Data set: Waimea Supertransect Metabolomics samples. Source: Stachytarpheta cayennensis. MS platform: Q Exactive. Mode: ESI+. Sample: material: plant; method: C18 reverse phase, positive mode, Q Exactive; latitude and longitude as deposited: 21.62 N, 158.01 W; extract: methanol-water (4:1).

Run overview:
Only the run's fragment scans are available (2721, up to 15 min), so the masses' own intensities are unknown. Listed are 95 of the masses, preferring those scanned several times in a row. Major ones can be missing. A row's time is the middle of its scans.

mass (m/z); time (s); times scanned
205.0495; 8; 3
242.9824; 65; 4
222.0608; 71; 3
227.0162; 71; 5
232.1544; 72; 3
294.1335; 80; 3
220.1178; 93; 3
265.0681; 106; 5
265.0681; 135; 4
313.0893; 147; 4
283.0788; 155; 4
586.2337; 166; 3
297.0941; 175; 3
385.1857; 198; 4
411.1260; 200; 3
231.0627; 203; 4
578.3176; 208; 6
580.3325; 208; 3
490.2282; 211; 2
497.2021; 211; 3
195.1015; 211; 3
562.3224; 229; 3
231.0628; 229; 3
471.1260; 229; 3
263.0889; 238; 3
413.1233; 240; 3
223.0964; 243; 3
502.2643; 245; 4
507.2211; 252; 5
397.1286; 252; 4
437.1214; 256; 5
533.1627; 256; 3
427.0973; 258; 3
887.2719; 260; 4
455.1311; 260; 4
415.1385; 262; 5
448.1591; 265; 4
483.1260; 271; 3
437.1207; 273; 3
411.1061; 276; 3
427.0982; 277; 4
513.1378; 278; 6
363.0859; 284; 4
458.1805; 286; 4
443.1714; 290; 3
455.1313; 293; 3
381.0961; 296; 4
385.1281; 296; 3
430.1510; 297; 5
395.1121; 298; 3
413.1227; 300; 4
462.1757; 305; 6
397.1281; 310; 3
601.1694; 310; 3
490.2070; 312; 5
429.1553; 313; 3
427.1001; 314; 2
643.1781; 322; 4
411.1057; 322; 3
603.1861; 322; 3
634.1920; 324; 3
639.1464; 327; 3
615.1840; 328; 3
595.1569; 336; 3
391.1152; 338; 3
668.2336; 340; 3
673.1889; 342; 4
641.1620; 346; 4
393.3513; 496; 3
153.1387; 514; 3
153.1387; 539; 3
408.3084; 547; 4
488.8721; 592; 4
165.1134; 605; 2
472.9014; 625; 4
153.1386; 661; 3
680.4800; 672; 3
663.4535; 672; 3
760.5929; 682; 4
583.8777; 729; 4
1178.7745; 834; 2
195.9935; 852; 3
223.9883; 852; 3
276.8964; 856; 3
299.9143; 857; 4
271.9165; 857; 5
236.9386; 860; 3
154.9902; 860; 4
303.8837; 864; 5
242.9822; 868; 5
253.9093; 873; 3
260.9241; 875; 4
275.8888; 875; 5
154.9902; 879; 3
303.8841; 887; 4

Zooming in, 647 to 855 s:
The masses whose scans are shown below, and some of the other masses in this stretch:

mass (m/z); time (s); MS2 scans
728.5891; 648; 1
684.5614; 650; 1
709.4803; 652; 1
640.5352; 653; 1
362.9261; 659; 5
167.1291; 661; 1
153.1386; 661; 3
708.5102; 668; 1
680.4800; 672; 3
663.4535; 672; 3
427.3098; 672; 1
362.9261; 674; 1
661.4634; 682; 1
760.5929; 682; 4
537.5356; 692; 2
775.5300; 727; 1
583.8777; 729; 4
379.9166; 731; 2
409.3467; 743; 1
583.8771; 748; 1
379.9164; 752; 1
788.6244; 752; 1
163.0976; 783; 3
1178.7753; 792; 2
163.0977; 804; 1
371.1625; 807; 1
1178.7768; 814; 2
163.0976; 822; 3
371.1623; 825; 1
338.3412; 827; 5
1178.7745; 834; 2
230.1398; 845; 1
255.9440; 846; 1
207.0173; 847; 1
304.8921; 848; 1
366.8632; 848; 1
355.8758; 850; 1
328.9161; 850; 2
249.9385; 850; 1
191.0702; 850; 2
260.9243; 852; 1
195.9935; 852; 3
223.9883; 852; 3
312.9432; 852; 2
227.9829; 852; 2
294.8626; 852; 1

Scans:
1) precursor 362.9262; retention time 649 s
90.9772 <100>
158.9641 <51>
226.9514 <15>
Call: Reads as salt cluster ion. (p = 0.94)

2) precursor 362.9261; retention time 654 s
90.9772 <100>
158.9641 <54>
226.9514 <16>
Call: Reads as salt cluster ion. (p = 0.94)

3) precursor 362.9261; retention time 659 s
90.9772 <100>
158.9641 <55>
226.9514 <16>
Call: Reads as salt cluster ion. (p = 0.94)

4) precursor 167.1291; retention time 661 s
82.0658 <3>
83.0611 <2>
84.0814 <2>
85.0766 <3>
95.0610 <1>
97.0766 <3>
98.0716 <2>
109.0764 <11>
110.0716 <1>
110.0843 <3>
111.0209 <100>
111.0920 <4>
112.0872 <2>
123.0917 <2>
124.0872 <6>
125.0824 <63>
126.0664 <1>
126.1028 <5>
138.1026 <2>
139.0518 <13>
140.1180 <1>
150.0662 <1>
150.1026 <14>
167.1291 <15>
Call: Losses from the precursor: NH3 to 150.1026, C3H6 to 125.0824. Assigned ions: 150.1026 C8H12N3+, 126.1028 C6H12N3+, 125.0824 C5H9N4+, 124.0872 C6H10N3+, 109.0764 C6H9N2+. Likely formula C8H14N4 ([M+H]+, ion C8H15N4+). Some main peaks are unassigned, so the spectrum may be mixed.

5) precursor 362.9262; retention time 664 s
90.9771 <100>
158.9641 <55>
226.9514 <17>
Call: Reads as salt cluster ion. (p = 0.94)

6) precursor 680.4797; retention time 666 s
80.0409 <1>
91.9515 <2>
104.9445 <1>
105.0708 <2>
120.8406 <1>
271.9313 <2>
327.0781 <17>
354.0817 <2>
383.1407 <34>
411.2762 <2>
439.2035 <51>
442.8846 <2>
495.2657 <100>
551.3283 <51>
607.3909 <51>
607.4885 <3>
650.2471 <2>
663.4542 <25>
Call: Losses from the precursor: NH3 to 663.4542. Fragments: 551.3283 C34H48O4P+, 495.2657 C30H40O4P+, 439.2035 C26H32O4P+. [M+NH4]+ of C42H63O4P, probably Tris(2,4-di-tert-butylphenyl)phosphate, CC(C)(C)c1ccc(OP(=O)(Oc2ccc(C(C)(C)C)cc2C(C)(C)C)Oc2ccc(C(C)(C)C)cc2C(C)(C)C)c(C(C)(C)C)c1. (p = 0.84).
Structure candidates for C42H63O4P [M+NH4]+, most likely first: Tris(2,4-di-tert-butylphenyl)phosphate, CC(C)(C)c1ccc(OP(=O)(Oc2ccc(C(C)(C)C)cc2C(C)(C)C)Oc2ccc(C(C)(C)C)cc2C(C)(C)C)c(C(C)(C)C)c1: 0.84 | something else: 0.16

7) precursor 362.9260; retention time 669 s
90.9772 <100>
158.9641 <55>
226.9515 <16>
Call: Reads as salt cluster ion. (p = 0.94)

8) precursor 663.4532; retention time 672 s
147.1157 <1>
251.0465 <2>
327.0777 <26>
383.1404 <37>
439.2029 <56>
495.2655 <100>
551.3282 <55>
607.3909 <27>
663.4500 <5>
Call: Elutes with scan 6, and together they fit one molecule, C42H63O4P, as [M+NH4]+ there and [M+H]+ here. Losses: C4H8 (butene) to 607.3909. Neutral formula C42H63O4P ([M+H]+); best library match Tris(2,4-di-tert-butylphenyl)phosphate, SMILES CC(C)(C)c1ccc(OP(=O)(Oc2ccc(C(C)(C)C)cc2C(C)(C)C)Oc2ccc(C(C)(C)C)cc2C(C)(C)C)c(C(C)(C)C)c1.

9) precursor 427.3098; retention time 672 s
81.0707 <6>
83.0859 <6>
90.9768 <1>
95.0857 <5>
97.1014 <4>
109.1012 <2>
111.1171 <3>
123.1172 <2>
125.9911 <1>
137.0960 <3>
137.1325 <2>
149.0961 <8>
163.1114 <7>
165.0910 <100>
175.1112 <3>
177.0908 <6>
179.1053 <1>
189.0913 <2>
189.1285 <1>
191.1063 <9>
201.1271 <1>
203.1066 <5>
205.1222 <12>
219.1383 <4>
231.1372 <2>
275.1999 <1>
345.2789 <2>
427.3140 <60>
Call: Small ions: 149.0961 C10H13O+, 83.0859 C6H11+.

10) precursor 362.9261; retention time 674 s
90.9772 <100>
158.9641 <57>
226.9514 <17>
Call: Reads as salt cluster ion. (p = 0.94)

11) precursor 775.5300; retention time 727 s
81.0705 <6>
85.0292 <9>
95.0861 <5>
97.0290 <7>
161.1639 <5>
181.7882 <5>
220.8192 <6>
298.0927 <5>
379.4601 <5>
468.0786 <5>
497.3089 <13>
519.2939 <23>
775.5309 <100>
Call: Small ions: 97.0290 C5H5O2+, 95.0861 C7H11+, 81.0705 C6H9+.

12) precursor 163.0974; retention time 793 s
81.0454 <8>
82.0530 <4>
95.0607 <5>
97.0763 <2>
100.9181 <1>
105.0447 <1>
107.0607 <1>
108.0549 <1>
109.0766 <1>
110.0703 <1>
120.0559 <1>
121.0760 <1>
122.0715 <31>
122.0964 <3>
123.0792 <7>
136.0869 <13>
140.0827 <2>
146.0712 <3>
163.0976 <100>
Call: Assigned product ions: 136.0869 C7H10N3+, 122.0715 C6H8N3+, 95.0607 C5H7N2+, 81.0454 C4H5N2+. The ion is C8H11N4+. (p = 1.00)

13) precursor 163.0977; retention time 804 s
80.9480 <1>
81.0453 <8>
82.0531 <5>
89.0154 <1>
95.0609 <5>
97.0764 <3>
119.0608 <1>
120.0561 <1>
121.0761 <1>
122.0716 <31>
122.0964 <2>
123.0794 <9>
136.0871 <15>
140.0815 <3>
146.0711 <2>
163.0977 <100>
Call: Peaks explained: 136.0871 C7H10N3+, 122.0716 C6H8N3+. The ion is C8H11N4+. (p = 1.00)

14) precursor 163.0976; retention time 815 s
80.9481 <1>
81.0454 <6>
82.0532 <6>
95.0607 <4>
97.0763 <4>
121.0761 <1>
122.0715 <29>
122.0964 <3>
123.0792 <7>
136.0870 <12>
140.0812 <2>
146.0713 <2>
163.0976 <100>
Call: Assigned ions: 136.0870 C7H10N3+, 122.0715 C6H8N3+, 95.0607 C5H7N2+, 81.0454 C4H5N2+. The ion is C8H11N4+. (p = 1.00)

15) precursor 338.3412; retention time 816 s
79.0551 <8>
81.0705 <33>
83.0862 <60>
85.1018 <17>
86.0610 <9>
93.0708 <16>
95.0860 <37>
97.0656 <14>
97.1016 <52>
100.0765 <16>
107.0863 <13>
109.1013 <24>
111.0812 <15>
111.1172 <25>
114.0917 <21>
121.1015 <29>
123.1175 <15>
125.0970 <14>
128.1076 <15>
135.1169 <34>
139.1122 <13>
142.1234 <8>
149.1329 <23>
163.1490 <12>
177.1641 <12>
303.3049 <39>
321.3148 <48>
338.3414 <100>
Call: Peaks explained: 321.3148 C22H41O+, 303.3049 C22H39+, 97.1016 C7H13+, 83.0862 C6H11+. Likely formula C22H43NO ([M+H]+, ion C22H44NO+). (p = 0.94)

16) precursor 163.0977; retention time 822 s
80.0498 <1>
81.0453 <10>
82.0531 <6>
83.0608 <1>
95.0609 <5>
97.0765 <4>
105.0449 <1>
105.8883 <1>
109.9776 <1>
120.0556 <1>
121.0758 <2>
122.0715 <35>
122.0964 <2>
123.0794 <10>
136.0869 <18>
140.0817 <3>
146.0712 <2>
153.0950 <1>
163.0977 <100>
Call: Peaks explained: 136.0869 C7H10N3+, 122.0715 C6H8N3+. The ion is C8H11N4+. (p = 1.00)

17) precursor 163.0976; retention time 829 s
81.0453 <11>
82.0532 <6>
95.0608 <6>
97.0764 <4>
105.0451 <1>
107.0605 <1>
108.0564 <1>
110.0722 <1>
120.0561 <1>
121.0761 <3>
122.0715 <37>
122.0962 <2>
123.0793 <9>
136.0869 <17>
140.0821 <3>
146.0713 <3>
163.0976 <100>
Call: Assigned product ions: 136.0869 C7H10N3+, 122.0715 C6H8N3+, 95.0608 C5H7N2+, 81.0453 C4H5N2+. The ion is C8H11N4+. (p = 1.00)

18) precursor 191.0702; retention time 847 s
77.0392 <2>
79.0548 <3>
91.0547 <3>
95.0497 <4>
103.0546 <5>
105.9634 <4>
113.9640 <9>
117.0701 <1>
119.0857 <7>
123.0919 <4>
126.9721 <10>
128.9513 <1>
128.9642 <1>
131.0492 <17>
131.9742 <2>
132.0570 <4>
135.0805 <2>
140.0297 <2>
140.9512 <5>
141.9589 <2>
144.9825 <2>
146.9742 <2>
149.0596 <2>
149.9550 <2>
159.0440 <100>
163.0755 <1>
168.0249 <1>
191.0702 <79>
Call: Fragment formulas: 159.0440 C10H7O2+, 131.0492 C9H7O+. The ion is C11H11O3+. (p = 1.00)

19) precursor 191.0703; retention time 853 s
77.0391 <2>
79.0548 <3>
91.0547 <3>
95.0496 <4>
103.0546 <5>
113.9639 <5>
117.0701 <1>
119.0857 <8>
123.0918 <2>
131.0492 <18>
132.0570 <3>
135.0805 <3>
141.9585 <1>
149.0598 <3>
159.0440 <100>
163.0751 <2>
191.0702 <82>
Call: The ion is C11H11O3+. (p = 1.00)

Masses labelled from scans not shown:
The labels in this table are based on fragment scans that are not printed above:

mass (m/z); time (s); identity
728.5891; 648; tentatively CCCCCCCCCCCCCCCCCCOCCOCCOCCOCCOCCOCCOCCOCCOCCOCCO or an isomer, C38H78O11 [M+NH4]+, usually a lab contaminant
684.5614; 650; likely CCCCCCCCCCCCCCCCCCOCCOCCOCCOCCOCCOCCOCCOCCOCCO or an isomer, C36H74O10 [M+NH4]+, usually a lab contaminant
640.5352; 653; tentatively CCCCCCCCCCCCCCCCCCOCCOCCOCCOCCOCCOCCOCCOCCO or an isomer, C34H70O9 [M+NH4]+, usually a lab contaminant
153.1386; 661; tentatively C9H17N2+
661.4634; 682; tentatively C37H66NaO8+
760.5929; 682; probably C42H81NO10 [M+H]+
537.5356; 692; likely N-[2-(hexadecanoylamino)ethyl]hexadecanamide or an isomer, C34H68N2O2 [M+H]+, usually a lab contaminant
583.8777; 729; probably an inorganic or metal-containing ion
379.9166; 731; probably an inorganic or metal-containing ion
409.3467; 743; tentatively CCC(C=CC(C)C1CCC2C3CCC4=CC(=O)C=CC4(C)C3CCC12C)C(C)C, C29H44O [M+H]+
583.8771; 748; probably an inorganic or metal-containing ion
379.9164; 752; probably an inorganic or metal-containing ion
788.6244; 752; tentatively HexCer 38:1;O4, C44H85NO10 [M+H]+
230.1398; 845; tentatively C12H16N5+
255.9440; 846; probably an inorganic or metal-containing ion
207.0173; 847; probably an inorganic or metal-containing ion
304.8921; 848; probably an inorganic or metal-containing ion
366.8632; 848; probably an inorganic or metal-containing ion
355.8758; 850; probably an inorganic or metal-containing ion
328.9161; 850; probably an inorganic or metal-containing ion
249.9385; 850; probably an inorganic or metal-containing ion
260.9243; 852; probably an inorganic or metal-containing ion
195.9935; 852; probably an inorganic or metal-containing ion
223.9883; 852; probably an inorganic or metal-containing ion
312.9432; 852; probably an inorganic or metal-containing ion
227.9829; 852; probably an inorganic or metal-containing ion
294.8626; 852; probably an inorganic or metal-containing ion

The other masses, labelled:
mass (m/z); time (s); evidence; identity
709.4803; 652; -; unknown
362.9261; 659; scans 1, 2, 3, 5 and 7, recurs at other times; probably a salt cluster ion (perhaps background, or a peak's tail)
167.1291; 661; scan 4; probably C8H14N4 [M+H]+ (the spectrum may be mixed)
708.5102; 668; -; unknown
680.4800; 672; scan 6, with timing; probably [M+NH4]+ of the molecule that gives 663.4535 (putatively Tris(2,4-di-tert-butylphenyl)phosphate), usually a lab contaminant
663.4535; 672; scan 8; putatively Tris(2,4-di-tert-butylphenyl)phosphate, C42H63O4P [M+H]+, usually a lab contaminant
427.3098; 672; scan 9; unknown
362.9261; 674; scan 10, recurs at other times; probably a salt cluster ion (perhaps background, or a peak's tail)
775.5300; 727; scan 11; unknown
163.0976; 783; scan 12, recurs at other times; C8H11N4+ (perhaps background, or a peak's tail)
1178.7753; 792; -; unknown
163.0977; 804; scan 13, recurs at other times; C8H11N4+ (perhaps background, or a peak's tail)
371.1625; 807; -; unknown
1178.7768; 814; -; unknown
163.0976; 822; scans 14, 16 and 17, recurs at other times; C8H11N4+ (perhaps background, or a peak's tail)
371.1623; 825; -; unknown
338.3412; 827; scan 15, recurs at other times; probably C22H43NO [M+H]+ (perhaps background, or a peak's tail)
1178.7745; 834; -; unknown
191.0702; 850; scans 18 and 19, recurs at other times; C11H11O3+ (perhaps background, or a peak's tail)

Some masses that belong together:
- At 672 s, 2 masses probably come from one molecule, putatively Tris(2,4-di-tert-butylphenyl)phosphate (C42H63O4P), usually a lab contaminant: 663.4535 [M+H]+ and 680.4800 [M+NH4]+.